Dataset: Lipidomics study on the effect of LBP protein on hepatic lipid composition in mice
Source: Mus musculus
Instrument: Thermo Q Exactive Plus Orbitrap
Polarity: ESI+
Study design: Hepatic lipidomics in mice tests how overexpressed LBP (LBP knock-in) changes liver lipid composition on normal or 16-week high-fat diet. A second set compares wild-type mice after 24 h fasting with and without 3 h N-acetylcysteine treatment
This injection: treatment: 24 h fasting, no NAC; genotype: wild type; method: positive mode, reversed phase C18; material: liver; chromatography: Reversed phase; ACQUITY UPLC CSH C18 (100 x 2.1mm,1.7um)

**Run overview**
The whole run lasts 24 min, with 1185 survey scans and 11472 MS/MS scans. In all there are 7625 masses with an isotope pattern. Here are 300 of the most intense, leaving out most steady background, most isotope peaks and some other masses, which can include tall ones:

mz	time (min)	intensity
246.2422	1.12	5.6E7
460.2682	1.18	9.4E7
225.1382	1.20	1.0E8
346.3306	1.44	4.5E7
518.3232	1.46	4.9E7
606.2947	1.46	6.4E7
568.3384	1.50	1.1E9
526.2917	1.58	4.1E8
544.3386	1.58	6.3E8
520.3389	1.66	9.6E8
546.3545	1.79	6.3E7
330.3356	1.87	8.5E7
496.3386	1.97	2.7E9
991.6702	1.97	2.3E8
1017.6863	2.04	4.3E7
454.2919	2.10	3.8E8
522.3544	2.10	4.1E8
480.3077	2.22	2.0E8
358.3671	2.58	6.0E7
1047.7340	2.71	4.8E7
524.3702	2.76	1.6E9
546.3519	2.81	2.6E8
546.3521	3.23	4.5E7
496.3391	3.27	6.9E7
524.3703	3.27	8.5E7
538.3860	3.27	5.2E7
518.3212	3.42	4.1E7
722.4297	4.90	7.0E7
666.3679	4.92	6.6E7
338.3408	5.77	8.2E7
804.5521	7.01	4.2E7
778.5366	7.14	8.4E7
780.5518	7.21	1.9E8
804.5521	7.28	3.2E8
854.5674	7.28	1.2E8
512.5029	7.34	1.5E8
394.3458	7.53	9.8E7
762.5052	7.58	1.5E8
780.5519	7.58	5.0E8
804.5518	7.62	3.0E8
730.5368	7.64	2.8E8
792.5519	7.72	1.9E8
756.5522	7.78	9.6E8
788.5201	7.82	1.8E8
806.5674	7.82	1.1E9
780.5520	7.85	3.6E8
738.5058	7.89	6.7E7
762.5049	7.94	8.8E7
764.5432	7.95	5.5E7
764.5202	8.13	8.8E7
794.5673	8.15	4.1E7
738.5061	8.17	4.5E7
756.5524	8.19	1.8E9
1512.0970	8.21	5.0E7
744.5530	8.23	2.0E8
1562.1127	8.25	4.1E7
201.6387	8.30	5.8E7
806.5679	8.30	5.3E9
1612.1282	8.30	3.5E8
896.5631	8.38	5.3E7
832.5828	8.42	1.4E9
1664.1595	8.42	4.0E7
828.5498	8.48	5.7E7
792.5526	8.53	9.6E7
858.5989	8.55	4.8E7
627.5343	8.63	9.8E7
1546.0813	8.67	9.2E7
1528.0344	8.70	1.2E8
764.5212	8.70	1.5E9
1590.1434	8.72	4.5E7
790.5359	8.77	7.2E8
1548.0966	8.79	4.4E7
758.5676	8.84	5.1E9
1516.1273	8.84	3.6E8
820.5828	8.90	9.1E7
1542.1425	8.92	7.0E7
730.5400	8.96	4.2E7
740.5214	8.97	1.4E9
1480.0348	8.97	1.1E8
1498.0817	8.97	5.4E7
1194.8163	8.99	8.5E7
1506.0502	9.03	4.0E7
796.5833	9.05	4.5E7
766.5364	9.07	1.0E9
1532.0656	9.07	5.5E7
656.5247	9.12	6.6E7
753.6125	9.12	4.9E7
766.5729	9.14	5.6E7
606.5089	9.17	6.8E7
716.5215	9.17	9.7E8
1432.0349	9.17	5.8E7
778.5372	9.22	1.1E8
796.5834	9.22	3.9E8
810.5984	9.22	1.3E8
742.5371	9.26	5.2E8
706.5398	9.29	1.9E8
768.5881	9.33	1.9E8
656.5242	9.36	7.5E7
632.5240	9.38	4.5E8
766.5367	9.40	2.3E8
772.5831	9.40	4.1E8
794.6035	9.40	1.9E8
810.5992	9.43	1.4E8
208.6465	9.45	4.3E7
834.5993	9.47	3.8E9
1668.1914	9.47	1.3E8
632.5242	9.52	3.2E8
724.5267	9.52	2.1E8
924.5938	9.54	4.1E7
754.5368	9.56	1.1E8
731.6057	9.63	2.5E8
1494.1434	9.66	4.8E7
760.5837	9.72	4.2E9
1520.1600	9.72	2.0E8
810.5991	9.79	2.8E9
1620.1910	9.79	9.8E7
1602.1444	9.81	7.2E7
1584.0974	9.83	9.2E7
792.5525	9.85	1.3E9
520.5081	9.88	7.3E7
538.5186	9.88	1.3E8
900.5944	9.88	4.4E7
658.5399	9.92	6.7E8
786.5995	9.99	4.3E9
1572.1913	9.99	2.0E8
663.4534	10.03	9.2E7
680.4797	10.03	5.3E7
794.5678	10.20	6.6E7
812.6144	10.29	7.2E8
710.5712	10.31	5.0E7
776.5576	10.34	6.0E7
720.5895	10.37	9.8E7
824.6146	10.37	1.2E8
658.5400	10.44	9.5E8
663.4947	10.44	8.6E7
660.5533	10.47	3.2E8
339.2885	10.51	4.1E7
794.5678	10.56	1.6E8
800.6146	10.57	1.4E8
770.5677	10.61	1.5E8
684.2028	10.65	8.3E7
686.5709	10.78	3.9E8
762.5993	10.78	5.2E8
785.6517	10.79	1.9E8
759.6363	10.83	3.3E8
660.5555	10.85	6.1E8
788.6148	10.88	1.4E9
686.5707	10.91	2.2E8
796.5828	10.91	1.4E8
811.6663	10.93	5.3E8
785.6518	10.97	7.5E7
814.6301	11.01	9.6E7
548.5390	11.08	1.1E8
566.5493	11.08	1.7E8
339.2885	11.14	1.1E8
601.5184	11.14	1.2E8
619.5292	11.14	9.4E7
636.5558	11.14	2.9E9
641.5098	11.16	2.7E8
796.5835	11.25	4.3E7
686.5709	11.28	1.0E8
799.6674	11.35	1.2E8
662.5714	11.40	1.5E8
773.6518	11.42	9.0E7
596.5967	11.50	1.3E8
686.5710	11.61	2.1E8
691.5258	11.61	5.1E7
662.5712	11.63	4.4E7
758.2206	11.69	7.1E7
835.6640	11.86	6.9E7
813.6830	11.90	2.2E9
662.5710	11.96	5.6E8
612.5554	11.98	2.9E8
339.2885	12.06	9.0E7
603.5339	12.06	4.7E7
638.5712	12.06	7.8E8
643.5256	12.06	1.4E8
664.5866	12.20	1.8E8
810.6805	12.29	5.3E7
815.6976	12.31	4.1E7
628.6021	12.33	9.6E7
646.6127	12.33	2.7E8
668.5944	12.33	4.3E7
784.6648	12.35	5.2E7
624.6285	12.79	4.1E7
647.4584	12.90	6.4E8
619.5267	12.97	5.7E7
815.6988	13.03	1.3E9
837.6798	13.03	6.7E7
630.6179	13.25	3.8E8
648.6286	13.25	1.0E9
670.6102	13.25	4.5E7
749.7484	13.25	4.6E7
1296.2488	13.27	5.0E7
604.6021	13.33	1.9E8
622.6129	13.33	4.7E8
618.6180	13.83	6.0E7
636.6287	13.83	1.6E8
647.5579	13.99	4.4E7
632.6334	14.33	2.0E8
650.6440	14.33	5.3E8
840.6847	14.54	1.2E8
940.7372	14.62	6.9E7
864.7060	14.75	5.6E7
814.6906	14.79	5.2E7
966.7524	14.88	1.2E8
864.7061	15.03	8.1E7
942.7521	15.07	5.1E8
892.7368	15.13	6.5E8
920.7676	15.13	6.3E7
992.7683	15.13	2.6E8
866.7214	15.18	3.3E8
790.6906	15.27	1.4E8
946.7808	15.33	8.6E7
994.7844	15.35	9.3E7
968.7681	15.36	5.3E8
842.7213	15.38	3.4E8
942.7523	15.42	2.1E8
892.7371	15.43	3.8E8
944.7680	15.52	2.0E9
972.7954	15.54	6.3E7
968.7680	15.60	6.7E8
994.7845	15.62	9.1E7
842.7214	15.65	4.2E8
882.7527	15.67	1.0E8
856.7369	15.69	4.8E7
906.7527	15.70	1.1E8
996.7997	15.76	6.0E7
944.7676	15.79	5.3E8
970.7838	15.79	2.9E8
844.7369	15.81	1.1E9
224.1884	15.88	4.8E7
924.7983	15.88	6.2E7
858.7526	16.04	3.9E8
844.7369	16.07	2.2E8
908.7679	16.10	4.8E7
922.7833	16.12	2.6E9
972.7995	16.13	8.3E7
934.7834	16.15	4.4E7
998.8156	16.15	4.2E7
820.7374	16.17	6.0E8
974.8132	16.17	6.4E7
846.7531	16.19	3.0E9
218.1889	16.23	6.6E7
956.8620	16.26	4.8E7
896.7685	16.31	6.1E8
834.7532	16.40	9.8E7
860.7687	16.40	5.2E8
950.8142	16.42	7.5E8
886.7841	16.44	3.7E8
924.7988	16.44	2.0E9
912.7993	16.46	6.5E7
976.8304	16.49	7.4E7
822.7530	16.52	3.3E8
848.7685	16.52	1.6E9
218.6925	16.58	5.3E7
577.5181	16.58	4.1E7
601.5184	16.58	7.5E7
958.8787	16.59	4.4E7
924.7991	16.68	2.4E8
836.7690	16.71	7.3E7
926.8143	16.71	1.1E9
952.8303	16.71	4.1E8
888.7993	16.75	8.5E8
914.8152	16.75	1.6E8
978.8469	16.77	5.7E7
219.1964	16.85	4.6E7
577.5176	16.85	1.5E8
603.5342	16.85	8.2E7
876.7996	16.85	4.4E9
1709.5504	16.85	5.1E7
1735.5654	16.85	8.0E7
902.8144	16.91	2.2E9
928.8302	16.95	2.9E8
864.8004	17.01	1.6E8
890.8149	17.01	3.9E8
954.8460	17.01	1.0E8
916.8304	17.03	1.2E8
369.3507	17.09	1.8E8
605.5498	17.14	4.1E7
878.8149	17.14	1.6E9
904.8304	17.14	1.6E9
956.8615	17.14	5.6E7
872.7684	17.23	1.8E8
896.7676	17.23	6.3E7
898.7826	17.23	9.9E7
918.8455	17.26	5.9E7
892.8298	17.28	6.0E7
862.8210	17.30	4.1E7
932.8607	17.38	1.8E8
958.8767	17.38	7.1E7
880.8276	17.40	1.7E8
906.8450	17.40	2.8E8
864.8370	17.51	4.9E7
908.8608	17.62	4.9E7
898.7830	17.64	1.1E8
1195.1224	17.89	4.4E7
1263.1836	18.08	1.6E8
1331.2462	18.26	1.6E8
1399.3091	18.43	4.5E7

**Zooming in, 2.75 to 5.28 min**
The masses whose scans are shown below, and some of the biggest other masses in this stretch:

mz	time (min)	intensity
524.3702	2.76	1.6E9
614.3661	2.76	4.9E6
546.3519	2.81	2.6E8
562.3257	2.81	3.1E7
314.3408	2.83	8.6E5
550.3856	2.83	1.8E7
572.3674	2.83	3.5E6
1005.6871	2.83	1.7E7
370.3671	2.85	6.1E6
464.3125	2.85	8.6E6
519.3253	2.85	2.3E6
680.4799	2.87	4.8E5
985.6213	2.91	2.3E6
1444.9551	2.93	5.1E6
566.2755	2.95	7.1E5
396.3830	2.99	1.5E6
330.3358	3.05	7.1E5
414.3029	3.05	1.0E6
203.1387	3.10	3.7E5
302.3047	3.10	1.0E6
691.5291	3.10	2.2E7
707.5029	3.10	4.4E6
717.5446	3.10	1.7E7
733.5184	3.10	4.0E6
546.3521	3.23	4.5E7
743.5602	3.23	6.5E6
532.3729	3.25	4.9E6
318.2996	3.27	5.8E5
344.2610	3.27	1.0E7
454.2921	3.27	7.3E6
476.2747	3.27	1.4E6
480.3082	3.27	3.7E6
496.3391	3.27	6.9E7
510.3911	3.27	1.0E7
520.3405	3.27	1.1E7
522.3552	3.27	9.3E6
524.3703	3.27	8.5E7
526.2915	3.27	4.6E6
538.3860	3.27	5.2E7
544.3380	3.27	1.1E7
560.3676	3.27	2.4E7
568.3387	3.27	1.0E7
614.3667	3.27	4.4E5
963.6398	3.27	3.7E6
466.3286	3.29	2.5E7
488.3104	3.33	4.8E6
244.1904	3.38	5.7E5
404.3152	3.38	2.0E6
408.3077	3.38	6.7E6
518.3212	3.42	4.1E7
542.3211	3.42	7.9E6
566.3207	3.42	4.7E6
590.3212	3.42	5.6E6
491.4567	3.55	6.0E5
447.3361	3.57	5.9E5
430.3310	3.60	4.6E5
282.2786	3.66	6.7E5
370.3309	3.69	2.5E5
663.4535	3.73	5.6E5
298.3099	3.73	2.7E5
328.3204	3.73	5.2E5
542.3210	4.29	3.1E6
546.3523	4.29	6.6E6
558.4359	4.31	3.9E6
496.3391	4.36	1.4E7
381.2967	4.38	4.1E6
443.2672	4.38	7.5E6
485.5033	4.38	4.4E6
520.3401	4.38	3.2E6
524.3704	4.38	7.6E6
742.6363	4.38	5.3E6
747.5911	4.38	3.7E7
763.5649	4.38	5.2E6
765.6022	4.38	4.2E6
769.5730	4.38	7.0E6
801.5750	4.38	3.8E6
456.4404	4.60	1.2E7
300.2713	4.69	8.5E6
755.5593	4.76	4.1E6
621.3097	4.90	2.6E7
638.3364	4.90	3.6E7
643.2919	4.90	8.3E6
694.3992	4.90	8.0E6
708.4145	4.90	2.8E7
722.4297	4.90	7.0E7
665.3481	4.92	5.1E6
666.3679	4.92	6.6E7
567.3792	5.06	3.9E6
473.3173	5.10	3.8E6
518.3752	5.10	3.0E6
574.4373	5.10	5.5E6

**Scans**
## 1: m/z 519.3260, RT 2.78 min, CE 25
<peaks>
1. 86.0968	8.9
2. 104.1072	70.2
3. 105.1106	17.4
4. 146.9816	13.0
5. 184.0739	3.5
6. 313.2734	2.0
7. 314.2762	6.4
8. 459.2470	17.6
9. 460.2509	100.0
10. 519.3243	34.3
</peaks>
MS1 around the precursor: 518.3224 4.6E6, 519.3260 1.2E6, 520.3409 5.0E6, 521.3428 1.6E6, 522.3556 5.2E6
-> By mass alone: 104.1072 C5H14NO+, 86.0968 C5H12N+.

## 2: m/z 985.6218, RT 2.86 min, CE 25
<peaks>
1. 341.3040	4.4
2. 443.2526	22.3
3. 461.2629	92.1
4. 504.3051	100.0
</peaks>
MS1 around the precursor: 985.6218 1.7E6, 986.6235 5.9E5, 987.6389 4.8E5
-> Composition C46H96N2NaO14P2+; not identified further. Estimated probability 0.97. Class: Glycerophospholipids.

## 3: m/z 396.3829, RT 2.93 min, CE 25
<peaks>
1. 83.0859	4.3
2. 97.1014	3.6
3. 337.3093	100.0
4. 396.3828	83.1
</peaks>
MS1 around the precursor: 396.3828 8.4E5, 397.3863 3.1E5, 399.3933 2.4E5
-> Likely formula C25H50NO2 ([M]+, ion C25H50NO2+). Estimated probability 0.95. Class: Organonitrogen compounds.
Peaks: 396.3828 = precursor | 337.3093 = C22H41O2+ (loss of C3H9N) | 83.0859 = C6H11+

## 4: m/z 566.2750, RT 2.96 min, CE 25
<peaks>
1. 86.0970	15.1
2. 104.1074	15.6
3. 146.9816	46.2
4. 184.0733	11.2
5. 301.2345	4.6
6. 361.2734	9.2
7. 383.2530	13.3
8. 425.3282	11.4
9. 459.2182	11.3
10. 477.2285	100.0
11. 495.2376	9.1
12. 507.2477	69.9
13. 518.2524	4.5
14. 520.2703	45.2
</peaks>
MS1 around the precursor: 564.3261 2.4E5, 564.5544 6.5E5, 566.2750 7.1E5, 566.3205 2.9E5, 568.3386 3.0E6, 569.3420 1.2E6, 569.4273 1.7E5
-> Neutral losses: CH2O2 to 520.2703. By mass alone: 104.1074 C5H14NO+, 86.0970 C5H12N+.

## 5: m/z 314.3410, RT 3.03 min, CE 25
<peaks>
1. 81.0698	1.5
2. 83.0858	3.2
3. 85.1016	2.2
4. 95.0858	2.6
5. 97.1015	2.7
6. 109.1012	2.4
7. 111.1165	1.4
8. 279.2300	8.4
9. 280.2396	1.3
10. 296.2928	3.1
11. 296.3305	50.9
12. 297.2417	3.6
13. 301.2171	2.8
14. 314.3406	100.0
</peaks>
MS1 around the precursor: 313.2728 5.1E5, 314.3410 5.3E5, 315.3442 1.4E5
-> Probably SPB 20:0;O, C20H43NO, as [M+H]+. Estimated probability 0.71.
Peaks: 314.3406 = precursor | 296.3305 = C20H42N+ (loss of H2O) | 109.1012 = C8H13+ | 97.1015 = C7H13+ | 95.0858 = C7H11+ | 85.1016 = C6H13+ | 83.0858 = C6H11+

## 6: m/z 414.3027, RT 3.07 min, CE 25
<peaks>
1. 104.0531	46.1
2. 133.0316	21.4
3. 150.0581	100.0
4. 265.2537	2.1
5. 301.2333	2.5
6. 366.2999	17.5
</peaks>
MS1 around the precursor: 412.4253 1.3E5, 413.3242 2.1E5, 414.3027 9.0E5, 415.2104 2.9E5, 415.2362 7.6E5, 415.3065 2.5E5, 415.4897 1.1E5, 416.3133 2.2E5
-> [M+H]+ of FA 18:1 amide of methionine, C23H43NO3S; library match, given at the level the spectrum supports. Belongs to N-acyl amide.
Peaks: 366.2999 = C22H40NO3+ (loss of CH4S) | 265.2537 = C18H33O+ | 150.0581 = C5H12NO2S+ | 133.0316 = C5H9O2S+ | 104.0531 = C4H10NS+

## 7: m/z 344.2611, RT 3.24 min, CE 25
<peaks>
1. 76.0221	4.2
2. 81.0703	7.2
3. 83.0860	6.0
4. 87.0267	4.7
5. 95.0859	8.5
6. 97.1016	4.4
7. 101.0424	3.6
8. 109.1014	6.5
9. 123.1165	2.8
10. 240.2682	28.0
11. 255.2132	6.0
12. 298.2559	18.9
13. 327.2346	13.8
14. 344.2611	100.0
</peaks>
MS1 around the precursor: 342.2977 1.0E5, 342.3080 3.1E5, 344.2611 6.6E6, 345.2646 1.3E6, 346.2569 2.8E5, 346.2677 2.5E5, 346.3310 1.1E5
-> Likely formula C19H37NO2S ([M+H]+, ion C19H38NO2S+). Estimated probability 0.89. Class: Carboxylic acids and derivatives.
Peaks: 344.2611 = precursor | 327.2346 = C19H35O2S+ (loss of NH3) | 298.2559 = C18H36NS+ (loss of CH2O2) | 240.2682 = C16H34N+ | 123.1165 = C9H15+ | 109.1014 = C8H13+ | 101.0424 = C5H9S+ | 97.1016 = C7H13+ | 95.0859 = C7H11+ | 87.0267 = C4H7S+ | 83.0860 = C6H11+ | 81.0703 = C6H9+ | 76.0221 = C2H6NS+
Candidates for C19H37NO2S [M+H]+, with the chance of each: CCCCCCCCCCCCCCCC1NC(C(=O)O)CS1 (in silico) 22% | none of these 78%

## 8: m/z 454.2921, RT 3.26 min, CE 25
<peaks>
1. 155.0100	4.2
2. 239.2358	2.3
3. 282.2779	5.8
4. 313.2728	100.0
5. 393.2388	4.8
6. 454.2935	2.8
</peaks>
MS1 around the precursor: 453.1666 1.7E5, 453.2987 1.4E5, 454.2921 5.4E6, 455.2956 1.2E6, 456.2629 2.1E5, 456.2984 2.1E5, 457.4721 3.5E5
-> LPE 16:0, C21H44NO7P, [M+H]+; lysophosphatidylethanolamine by its class-specific fragments.
Peaks: 454.2935 = precursor | 155.0100 = C3H8O5P+

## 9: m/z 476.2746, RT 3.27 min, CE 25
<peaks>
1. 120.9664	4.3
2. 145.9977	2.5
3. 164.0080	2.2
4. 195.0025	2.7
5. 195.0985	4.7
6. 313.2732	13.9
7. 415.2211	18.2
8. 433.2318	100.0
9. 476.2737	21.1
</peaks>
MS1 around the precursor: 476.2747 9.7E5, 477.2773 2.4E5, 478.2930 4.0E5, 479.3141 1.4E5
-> Appears at about the same time as scan 8, and the two masses fit one molecule, C21H44NO7P, as [M+H]+ there and [M+Na]+ here. That would make the ion C21H44NNaO7P+.
Peaks: 476.2737 = precursor | 433.2318 = C19H39NaO7P+ (loss of C2H5N) | 415.2211 = C19H37NaO6P+ (loss of C2H7NO) | 313.2732 = C19H37O3+

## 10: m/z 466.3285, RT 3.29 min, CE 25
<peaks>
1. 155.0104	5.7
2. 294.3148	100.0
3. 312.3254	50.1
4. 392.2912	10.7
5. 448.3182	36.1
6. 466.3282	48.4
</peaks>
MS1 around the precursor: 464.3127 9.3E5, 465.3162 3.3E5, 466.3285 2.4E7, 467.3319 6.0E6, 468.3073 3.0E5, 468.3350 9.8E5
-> Composition C23H49NO6P+; not identified further. Estimated probability 1.00. Class: Glycerophospholipids.
Peaks: 466.3282 = precursor | 448.3182 = C23H47NO5P+ (loss of H2O) | 312.3254 = C20H42NO+ | 294.3148 = C20H40N+ | 155.0104 = C3H8O5P+

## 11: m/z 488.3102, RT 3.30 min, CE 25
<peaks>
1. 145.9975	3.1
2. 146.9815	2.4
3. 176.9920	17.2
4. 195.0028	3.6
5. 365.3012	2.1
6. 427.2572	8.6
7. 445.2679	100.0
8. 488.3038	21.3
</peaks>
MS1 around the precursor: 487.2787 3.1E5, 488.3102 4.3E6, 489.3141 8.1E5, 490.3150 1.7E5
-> Probably LPE O-18:1, C23H48NO6P, as [M+Na]+. Estimated probability 0.72.
Peaks: 445.2679 = C21H43NaO6P+ (loss of C2H5N) | 176.9920 = C3H7NaO5P+

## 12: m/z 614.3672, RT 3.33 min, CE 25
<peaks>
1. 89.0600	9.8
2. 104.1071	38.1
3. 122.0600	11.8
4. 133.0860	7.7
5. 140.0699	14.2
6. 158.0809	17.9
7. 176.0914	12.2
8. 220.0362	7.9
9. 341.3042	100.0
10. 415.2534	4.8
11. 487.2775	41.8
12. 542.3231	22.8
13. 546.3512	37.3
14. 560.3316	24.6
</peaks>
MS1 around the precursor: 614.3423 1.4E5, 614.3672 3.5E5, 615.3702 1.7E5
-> By mass alone: 104.1071 C5H14NO+, 89.0600 C4H9O2+.

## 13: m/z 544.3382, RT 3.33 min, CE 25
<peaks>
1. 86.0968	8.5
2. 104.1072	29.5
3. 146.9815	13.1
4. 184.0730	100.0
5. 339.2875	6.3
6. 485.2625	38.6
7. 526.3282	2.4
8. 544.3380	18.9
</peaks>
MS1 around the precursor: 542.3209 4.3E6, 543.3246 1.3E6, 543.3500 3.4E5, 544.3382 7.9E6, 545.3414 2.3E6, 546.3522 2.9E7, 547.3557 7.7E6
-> Lipid LPC 20:4 (C28H50NO7P, [M+H]+); chains and positions are not fixed. Estimated probability 0.90.
Peaks: 544.3380 = precursor | 184.0730 = C5H15NO4P+ | 104.1072 = C5H14NO+ | 86.0968 = C5H12N+

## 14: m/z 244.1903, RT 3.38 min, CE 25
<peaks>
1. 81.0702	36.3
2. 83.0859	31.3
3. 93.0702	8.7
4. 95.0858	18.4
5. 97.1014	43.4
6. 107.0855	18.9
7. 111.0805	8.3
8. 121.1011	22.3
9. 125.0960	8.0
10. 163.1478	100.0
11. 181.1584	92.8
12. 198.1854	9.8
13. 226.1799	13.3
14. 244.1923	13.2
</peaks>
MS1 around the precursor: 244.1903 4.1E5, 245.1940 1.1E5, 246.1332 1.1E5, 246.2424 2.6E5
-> Composition C13H26NO3+; not identified further. Estimated probability 1.00.
Peaks: 244.1923 = precursor | 226.1799 = C13H24NO2+ (loss of H2O) | 198.1854 = C12H24NO+ (loss of CH2O2) | 181.1584 = C12H21O+ (loss of CH5NO2) | 163.1478 = C12H19+ | 125.0960 = C8H13O+ | 121.1011 = C9H13+ | 111.0805 = C7H11O+ | 107.0855 = C8H11+ | 97.1014 = C7H13+ | 95.0858 = C7H11+ | 93.0702 = C7H9+ | 83.0859 = C6H11+ | 81.0702 = C6H9+

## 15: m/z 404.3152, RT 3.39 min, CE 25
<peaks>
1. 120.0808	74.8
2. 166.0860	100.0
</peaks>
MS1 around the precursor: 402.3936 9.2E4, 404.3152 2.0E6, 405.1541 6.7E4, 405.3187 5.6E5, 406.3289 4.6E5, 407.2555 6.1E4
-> Neutral formula C25H41NO3 ([M+H]+); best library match Phe-C16:0, SMILES CCCCCCCCCCCCCCCC(=O)NC(Cc1ccccc1)C(=O)O. The isomer FA 16:0 amide of phenylalanine fits about as well.
Peaks: 166.0860 = C9H12NO2+ | 120.0808 = C8H10N+

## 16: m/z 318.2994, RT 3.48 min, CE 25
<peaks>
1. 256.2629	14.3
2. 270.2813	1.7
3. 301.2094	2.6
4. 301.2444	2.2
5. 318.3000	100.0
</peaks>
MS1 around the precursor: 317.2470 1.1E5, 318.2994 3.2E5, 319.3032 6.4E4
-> Composition C18H40NO3+; not identified further. Estimated probability 0.98.
Peaks: 318.3000 = precursor | 256.2629 = C16H34NO+ (loss of C2H6O2)

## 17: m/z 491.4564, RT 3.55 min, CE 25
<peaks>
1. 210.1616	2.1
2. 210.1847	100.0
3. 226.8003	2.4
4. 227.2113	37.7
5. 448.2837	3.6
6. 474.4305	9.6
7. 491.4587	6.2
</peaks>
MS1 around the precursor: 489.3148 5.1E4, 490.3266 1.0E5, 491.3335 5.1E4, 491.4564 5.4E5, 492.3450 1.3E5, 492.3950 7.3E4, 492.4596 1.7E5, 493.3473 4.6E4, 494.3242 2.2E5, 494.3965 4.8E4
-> Likely formula C31H58N2O2 ([M+H]+, ion C31H59N2O2+). Estimated probability 0.75.
Peaks: 491.4587 = precursor | 474.4305 = C31H56NO2+ (loss of NH3) | 227.2113 = C13H27N2O+ | 210.1847 = C13H24NO+

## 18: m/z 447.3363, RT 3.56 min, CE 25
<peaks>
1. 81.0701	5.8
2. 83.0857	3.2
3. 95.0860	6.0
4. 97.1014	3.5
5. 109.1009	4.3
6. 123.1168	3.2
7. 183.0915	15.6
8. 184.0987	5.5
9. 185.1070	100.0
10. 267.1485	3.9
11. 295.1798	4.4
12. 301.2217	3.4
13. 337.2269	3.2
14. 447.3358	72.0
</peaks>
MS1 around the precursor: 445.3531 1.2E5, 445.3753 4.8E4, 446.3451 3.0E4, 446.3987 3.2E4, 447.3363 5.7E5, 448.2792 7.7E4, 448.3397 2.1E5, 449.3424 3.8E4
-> Likely formula C30H42N2O ([M+H]+, ion C30H43N2O+). Estimated probability 0.94. Class: Benzene and substituted derivatives.
Peaks: 447.3358 = precursor | 295.1798 = C19H23N2O+ | 185.1070 = C12H13N2+ | 183.0915 = C12H11N2+ | 109.1009 = C8H13+ | 95.0860 = C7H11+ | 81.0701 = C6H9+

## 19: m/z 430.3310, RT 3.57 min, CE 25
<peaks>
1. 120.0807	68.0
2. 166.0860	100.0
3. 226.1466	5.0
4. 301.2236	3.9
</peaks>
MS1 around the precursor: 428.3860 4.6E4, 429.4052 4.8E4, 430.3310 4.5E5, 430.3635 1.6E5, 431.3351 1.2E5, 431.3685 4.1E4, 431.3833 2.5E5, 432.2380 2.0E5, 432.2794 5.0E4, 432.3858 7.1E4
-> Likely formula C27H43NO3 ([M+H]+, ion C27H44NO3+). Estimated probability 0.97. Class: Carboxylic acids and derivatives.
Peaks: 166.0860 = C9H12NO2+ | 120.0807 = C8H10N+

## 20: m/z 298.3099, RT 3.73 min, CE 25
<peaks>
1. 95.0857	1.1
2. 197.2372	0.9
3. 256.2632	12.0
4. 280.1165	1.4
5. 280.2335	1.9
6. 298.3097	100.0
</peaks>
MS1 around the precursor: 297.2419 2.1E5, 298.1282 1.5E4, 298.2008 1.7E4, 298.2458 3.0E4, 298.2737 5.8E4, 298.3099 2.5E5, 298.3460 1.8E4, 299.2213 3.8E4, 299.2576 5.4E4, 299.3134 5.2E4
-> Composition C19H40NO+; not identified further. Estimated probability 1.00.
Peaks: 298.3097 = precursor | 256.2632 = C16H34NO+ (loss of C3H6) | 95.0857 = C7H11+

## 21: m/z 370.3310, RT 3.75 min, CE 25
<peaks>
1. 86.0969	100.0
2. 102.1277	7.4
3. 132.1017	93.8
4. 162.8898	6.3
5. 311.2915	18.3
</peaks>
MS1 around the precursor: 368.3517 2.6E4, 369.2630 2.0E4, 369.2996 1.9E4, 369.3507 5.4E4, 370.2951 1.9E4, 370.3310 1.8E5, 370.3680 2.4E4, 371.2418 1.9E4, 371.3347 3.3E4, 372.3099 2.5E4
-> Tentatively Leu-C16:0, CCCCCCCCCCCCCCCC(=O)NC(CC(C)C)C(=O)O or a related isomer (C22H43NO3, [M+H]+). Estimated probability 0.62. Class: Carboxylic acids and derivatives.
Peaks: 132.1017 = C6H14NO2+ | 102.1277 = C6H16N+ | 86.0969 = C5H12N+

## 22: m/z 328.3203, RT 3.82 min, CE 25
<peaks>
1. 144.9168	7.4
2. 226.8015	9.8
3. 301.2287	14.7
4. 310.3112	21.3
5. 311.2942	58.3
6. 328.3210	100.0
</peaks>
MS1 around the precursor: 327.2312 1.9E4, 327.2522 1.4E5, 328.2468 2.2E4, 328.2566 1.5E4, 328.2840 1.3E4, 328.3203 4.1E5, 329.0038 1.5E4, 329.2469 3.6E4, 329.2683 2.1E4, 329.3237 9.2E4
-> Composition C20H42NO2+; not identified further. Estimated probability 1.00.
Peaks: 328.3210 = precursor | 311.2942 = C20H39O2+ (loss of NH3) | 310.3112 = C20H40NO+ (loss of H2O)

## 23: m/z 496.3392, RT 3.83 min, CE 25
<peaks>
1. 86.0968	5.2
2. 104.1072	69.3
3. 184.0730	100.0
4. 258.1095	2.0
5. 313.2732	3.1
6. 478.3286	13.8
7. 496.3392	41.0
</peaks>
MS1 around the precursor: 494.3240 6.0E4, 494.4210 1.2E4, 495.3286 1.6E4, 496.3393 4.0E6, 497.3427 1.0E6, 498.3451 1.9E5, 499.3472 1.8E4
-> lysophosphatidylcholine; LPC 16:0; C24H50NO7P; [M+H]+.
Peaks: 496.3392 = precursor | 478.3286 = C24H49NO6P+ (loss of H2O) | 184.0730 = C5H15NO4P+ | 104.1072 = C5H14NO+ | 86.0968 = C5H12N+

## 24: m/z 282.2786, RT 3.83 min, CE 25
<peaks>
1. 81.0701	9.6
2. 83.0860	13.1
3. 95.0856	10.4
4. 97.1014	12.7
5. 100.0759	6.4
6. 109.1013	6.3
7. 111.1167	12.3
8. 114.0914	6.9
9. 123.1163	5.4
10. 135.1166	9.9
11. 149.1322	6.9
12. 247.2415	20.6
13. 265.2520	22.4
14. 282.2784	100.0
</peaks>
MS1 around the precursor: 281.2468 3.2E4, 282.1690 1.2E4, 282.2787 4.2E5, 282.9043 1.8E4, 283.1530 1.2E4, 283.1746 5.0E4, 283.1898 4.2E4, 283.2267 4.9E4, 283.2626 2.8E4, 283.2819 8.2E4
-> Lipid FA 18:1 amide (C18H35NO, [M+H]+), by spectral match. Double-bond position and branching are not determined. Compound class: fatty acid amide.
Peaks: 282.2784 = precursor | 265.2520 = C18H33O+ (loss of NH3) | 247.2415 = C18H31+ (loss of H2O + NH3) | 149.1322 = C11H17+ | 135.1166 = C10H15+ | 123.1163 = C9H15+ | 114.0914 = C6H12NO+ | 111.1167 = C8H15+ | 109.1013 = C8H13+ | 100.0759 = C5H10NO+ | 97.1014 = C7H13+ | 95.0856 = C7H11+ | 83.0860 = C6H11+ | 81.0701 = C6H9+

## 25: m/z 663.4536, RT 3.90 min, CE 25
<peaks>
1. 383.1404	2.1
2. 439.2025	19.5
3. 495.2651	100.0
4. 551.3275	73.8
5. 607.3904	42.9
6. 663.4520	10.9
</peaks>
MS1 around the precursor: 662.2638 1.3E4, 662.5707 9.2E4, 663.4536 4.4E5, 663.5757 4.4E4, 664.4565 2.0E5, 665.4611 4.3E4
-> Tris(2,4-di-tert-butylphenyl)phosphate, C42H63O4P, [M+H]+, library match (level 2). SMILES CC(C)(C)c1ccc(OP(=O)(Oc2ccc(C(C)(C)C)cc2C(C)(C)C)Oc2ccc(C(C)(C)C)cc2C(C)(C)C)c(C(C)(C)C)c1. (Organic acids and derivatives / Organic phosphoric acids and derivatives).
Peaks: 663.4520 = precursor | 607.3904 = C38H56O4P+ (loss of C4H8) | 551.3275 = C34H48O4P+ | 495.2651 = C30H40O4P+ | 439.2025 = C26H32O4P+ | 383.1404 = C22H24O4P+

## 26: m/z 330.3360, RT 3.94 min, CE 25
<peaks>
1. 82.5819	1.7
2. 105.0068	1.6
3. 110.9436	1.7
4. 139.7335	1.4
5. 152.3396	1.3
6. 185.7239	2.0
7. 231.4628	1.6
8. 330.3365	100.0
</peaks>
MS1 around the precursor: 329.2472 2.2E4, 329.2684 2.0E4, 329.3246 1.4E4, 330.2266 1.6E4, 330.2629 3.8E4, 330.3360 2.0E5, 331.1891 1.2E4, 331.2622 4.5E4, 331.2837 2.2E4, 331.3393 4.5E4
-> Ion formula probably C20H44NO2+. This scan alone may not settle the call.

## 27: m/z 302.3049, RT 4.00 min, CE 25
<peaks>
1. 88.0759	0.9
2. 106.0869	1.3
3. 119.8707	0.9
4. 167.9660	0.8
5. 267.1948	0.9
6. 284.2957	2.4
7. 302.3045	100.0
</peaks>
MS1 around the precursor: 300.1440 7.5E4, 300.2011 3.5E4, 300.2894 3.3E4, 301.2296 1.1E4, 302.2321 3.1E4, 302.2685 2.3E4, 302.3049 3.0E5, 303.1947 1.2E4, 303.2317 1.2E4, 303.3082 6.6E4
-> Composition C18H40NO2+; not identified further. Estimated probability 1.00.
Peaks: 302.3045 = precursor | 284.2957 = C18H38NO+ (loss of H2O)

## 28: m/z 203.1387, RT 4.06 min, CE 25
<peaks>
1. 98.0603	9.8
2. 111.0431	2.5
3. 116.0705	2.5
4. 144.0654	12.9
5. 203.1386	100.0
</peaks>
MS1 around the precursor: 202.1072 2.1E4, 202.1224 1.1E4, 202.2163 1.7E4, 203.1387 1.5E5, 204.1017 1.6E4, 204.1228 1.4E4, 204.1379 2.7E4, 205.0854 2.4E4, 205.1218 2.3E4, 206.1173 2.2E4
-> Composition C9H19N2O3+; not identified further. Estimated probability 0.97.
Peaks: 203.1386 = precursor | 144.0654 = C6H10NO3+ (loss of C3H9N) | 116.0705 = C5H10NO2+ (loss of C4H9NO) | 98.0603 = C5H8NO+
Candidates for C9H19N2O3 [M]+, with the chance of each: C[N+](C)(C)CCCC(=O)NCC(=O)O (in silico) 13% | C[N+](C)(C)CC(=O)NCCCC(=O)O (in silico) 3% | none of these 84%

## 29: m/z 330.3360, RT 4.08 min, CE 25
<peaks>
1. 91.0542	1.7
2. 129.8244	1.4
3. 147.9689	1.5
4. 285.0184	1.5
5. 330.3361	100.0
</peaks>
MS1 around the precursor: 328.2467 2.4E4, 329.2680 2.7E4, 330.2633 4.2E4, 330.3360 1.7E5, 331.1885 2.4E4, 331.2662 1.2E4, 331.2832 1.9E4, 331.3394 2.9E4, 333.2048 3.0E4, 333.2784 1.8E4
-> Ion formula probably C20H44NO2+.

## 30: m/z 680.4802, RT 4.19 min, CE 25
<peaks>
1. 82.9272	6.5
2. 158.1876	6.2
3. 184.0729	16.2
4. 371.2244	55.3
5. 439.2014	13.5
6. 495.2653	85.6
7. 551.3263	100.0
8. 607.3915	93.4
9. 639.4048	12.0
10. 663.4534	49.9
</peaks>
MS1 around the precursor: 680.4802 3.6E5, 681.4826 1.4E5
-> Composition C42H67NO4P+; not identified further. Estimated probability 0.91. Class: Organic phosphoric acids and derivatives.
Peaks: 663.4534 = C42H64O4P+ (loss of NH3) | 607.3915 = C38H56O4P+ (loss of C4H11N) | 495.2653 = C30H40O4P+ | 184.0729 = C5H15NO4P+

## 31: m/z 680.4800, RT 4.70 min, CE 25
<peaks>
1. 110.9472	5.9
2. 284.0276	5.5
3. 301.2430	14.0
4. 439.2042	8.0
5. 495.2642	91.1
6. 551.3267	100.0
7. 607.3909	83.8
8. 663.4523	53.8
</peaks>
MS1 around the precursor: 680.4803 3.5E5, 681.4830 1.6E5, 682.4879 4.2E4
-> Composition C42H67NO4P+; not identified further. This ion alone may not settle the call.

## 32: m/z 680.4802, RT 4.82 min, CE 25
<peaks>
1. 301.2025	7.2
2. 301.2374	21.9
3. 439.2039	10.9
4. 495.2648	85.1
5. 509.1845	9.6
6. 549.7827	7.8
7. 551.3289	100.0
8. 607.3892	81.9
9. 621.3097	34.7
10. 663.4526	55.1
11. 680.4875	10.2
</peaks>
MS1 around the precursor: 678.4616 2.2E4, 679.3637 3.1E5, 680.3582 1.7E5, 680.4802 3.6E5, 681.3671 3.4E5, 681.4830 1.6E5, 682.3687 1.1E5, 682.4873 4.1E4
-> [M+NH4]+ of C42H63O4P; probably Tris(2,4-di-tert-butylphenyl)phosphate, CC(C)(C)c1ccc(OP(=O)(Oc2ccc(C(C)(C)C)cc2C(C)(C)C)Oc2ccc(C(C)(C)C)cc2C(C)(C)C)c(C(C)(C)C)c1 or a near isomer. Estimated probability 0.75. Class: Organic phosphoric acids and derivatives.
Peaks: 680.4875 = precursor | 663.4526 = C42H64O4P+ (loss of NH3) | 551.3289 = C34H48O4P+ | 495.2648 = C30H40O4P+ | 439.2039 = C26H32O4P+
Candidates for C42H63O4P [M+NH4]+, with the chance of each: Tris(2,4-di-tert-butylphenyl)phosphate, CC(C)(C)c1ccc(OP(=O)(Oc2ccc(C(C)(C)C)cc2C(C)(C)C)Oc2ccc(C(C)(C)C)cc2C(C)(C)C)c(C(C)(C)C)c1 35% | tris(3,5-ditert-butylphenyl) phosphate, CC(C)(C)c1cc(OP(=O)(Oc2cc(C(C)(C)C)cc(C(C)(C)C)c2)Oc2cc(C(C)(C)C)cc(C(C)(C)C)c2)cc(C(C)(C)C)c1 4% | none of these 61%

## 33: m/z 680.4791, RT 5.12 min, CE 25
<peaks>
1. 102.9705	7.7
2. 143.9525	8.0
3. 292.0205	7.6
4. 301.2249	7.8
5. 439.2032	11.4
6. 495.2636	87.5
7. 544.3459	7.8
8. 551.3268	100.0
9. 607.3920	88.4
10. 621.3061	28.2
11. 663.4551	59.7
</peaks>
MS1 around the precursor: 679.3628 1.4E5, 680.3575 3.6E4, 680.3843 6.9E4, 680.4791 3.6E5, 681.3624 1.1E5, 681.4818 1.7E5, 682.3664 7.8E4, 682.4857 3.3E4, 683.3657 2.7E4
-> Composition C42H67NO4P+; not identified further. This ion alone may not settle the call.

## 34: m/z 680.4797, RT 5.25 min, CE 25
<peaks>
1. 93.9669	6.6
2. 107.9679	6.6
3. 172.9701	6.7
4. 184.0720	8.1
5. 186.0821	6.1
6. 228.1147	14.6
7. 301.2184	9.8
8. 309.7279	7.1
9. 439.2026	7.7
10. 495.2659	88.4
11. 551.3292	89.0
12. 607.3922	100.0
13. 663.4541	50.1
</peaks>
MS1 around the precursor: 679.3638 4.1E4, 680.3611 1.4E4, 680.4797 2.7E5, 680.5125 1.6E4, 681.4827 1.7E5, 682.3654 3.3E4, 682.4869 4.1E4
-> [M+NH4]+ of C42H63O4P; probably Tris(2,4-di-tert-butylphenyl)phosphate, CC(C)(C)c1ccc(OP(=O)(Oc2ccc(C(C)(C)C)cc2C(C)(C)C)Oc2ccc(C(C)(C)C)cc2C(C)(C)C)c(C(C)(C)C)c1 or a near isomer. Estimated probability 0.75. Class: Organic phosphoric acids and derivatives.
Peaks: 663.4541 = C42H64O4P+ (loss of NH3) | 607.3922 = C38H56O4P+ (loss of C4H11N) | 551.3292 = C34H48O4P+ | 495.2659 = C30H40O4P+ | 439.2026 = C26H32O4P+
Candidates for C42H63O4P [M+NH4]+, with the chance of each: Tris(2,4-di-tert-butylphenyl)phosphate, CC(C)(C)c1ccc(OP(=O)(Oc2ccc(C(C)(C)C)cc2C(C)(C)C)Oc2ccc(C(C)(C)C)cc2C(C)(C)C)c(C(C)(C)C)c1 35% | tris(3,5-ditert-butylphenyl) phosphate, CC(C)(C)c1cc(OP(=O)(Oc2cc(C(C)(C)C)cc(C(C)(C)C)c2)Oc2cc(C(C)(C)C)cc(C(C)(C)C)c2)cc(C(C)(C)C)c1 4% | none of these 61%

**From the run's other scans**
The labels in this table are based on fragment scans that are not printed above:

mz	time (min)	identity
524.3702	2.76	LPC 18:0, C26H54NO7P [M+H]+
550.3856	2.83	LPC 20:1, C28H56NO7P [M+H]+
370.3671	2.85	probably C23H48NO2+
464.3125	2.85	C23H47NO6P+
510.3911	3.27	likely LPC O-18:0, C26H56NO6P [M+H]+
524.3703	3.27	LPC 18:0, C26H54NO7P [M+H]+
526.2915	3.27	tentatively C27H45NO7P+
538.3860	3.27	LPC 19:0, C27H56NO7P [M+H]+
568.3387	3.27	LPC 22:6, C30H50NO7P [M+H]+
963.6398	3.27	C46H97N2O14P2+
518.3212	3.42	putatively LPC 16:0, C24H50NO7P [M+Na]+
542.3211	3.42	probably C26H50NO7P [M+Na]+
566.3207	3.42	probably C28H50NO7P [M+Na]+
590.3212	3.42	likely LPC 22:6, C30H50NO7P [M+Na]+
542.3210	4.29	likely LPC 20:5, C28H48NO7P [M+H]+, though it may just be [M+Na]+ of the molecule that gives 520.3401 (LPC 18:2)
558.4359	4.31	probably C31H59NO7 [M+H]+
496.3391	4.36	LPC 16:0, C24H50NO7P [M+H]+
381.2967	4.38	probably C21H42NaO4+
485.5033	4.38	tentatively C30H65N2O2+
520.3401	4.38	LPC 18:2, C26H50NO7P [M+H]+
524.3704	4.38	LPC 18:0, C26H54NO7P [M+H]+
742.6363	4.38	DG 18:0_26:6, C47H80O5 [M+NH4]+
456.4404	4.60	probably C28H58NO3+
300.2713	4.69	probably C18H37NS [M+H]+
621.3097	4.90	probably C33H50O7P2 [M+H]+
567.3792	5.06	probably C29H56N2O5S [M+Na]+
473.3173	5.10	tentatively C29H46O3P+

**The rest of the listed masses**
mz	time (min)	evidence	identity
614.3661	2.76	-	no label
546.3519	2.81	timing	probably [M+Na]+ of the molecule that gives 524.3702 (LPC 18:0)
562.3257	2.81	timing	probably [M+K]+ of the molecule that gives 524.3702 (LPC 18:0)
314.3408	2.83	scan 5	likely SPB 20:0;O, C20H43NO [M+H]+
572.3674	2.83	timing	probably [M+Na]+ of the molecule that gives 550.3856 (LPC 20:1)
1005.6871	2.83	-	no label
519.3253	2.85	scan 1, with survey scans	probably an isotope peak of 518.3216
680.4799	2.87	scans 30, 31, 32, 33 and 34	likely Tris(2,4-di-tert-butylphenyl)phosphate or an isomer, C42H63O4P [M+NH4]+, usually a lab contaminant
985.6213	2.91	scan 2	C46H96N2NaO14P2+
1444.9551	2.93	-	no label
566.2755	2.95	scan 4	no label
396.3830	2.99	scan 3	probably C25H50NO2 [M]+
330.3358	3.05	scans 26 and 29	tentatively C20H44NO2+
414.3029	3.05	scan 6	putatively FA 18:1 amide of methionine, C23H43NO3S [M+H]+
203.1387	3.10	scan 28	C9H19N2O3+
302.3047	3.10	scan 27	C18H40NO2+
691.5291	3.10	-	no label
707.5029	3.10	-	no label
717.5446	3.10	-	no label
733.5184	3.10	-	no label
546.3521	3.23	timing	probably [M+Na]+ of the molecule that gives 524.3703 (LPC 18:0)
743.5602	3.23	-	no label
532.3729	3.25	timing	probably [M+Na]+ of the molecule that gives 510.3911 (likely LPC O-18:0)
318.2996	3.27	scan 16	C18H40NO3+
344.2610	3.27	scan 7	probably C19H37NO2S [M+H]+
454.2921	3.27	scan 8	LPE 16:0, C21H44NO7P [M+H]+
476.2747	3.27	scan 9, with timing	probably [M+Na]+ of the molecule that gives 454.2921 (LPE 16:0)
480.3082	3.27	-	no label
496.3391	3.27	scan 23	LPC 16:0, C24H50NO7P [M+H]+
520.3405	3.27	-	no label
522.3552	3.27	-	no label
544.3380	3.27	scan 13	LPC 20:4, C28H50NO7P [M+H]+
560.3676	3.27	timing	probably [M+Na]+ of the molecule that gives 538.3860 (LPC 19:0)
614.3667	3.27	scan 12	no label
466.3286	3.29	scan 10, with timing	probably [M+H]+ of the molecule that gives 488.3104 (likely LPE O-18:1)
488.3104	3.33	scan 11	likely LPE O-18:1, C23H48NO6P [M+Na]+
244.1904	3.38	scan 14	C13H26NO3+
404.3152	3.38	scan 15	putatively Phe-C16:0 or an isomer, C25H41NO3 [M+H]+
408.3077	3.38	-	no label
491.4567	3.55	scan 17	probably C31H58N2O2 [M+H]+
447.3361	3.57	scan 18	probably C30H42N2O [M+H]+
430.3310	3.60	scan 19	probably C27H43NO3 [M+H]+
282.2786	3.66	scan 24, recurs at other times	putatively FA 18:1 amide, C18H35NO [M+H]+, usually a lab contaminant (perhaps background, or a peak's tail)
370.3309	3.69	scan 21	tentatively Leu-C16:0 or an isomer, C22H43NO3 [M+H]+
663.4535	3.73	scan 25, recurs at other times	putatively Tris(2,4-di-tert-butylphenyl)phosphate, C42H63O4P [M+H]+, usually a lab contaminant (perhaps background, or a peak's tail)
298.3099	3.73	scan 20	C19H40NO+
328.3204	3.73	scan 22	C20H42NO2+
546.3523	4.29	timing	probably [M+Na]+ of the molecule that gives 524.3704 (LPC 18:0)
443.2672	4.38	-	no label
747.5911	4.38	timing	probably [M+Na]+ of the molecule that gives 742.6363 (DG 18:0_26:6)
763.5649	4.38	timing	probably [M+K]+ of the molecule that gives 742.6363 (DG 18:0_26:6)
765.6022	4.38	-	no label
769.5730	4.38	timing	probably [M+2Na-H]+ of the molecule that gives 742.6363 (DG 18:0_26:6)
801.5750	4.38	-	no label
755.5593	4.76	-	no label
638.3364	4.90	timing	probably [M+NH4]+ of the molecule that gives 621.3097 (C33H50O7P2)
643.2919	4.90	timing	probably [M+Na]+ of the molecule that gives 621.3097 (C33H50O7P2)
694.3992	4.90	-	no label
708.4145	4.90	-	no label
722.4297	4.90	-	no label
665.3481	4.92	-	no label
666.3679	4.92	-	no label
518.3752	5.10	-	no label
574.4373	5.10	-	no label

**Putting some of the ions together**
- At 2.76 min, 3 masses probably come from one molecule, LPC 18:0 (C26H54NO7P): 524.3702 [M+H]+, 546.3519 [M+Na]+ and 562.3257 [M+K]+.
- At 2.83 min, 2 masses probably come from one molecule, LPC 20:1 (C28H56NO7P): 550.3856 [M+H]+ and 572.3674 [M+Na]+.
- At 3.27 min, 2 masses probably come from one molecule, LPE 16:0 (C21H44NO7P): 454.2921 [M+H]+ and 476.2747 [M+Na]+.
- At 3.27 min, 2 masses probably come from one molecule, LPC 18:0 (C26H54NO7P): 524.3703 [M+H]+ and 546.3521 [M+Na]+.
- At 3.27 min, 2 masses probably come from one molecule, LPC 19:0 (C27H56NO7P): 538.3860 [M+H]+ and 560.3676 [M+Na]+.
- At 3.27 min, 2 masses probably come from one molecule, likely LPC O-18:0 (C26H56NO6P): 510.3911 [M+H]+ and 532.3729 [M+Na]+.
- At 3.33 min, 2 masses probably come from one molecule, likely LPE O-18:1 (C23H48NO6P): 488.3104 [M+Na]+ and 466.3286 [M+H]+.
- At 4.38 min, 2 masses probably come from one molecule, LPC 18:0 (C26H54NO7P): 524.3704 [M+H]+ and 546.3523 [M+Na]+.
- At 4.38 min, 4 masses probably come from one molecule, DG 18:0_26:6 (C47H80O5): 742.6363 [M+NH4]+, 747.5911 [M+Na]+, 763.5649 [M+K]+ and 769.5730 [M+2Na-H]+.
- At 4.90 min, 3 masses probably come from one molecule, C33H50O7P2: 621.3097 [M+H]+, 643.2919 [M+Na]+ and 638.3364 [M+NH4]+.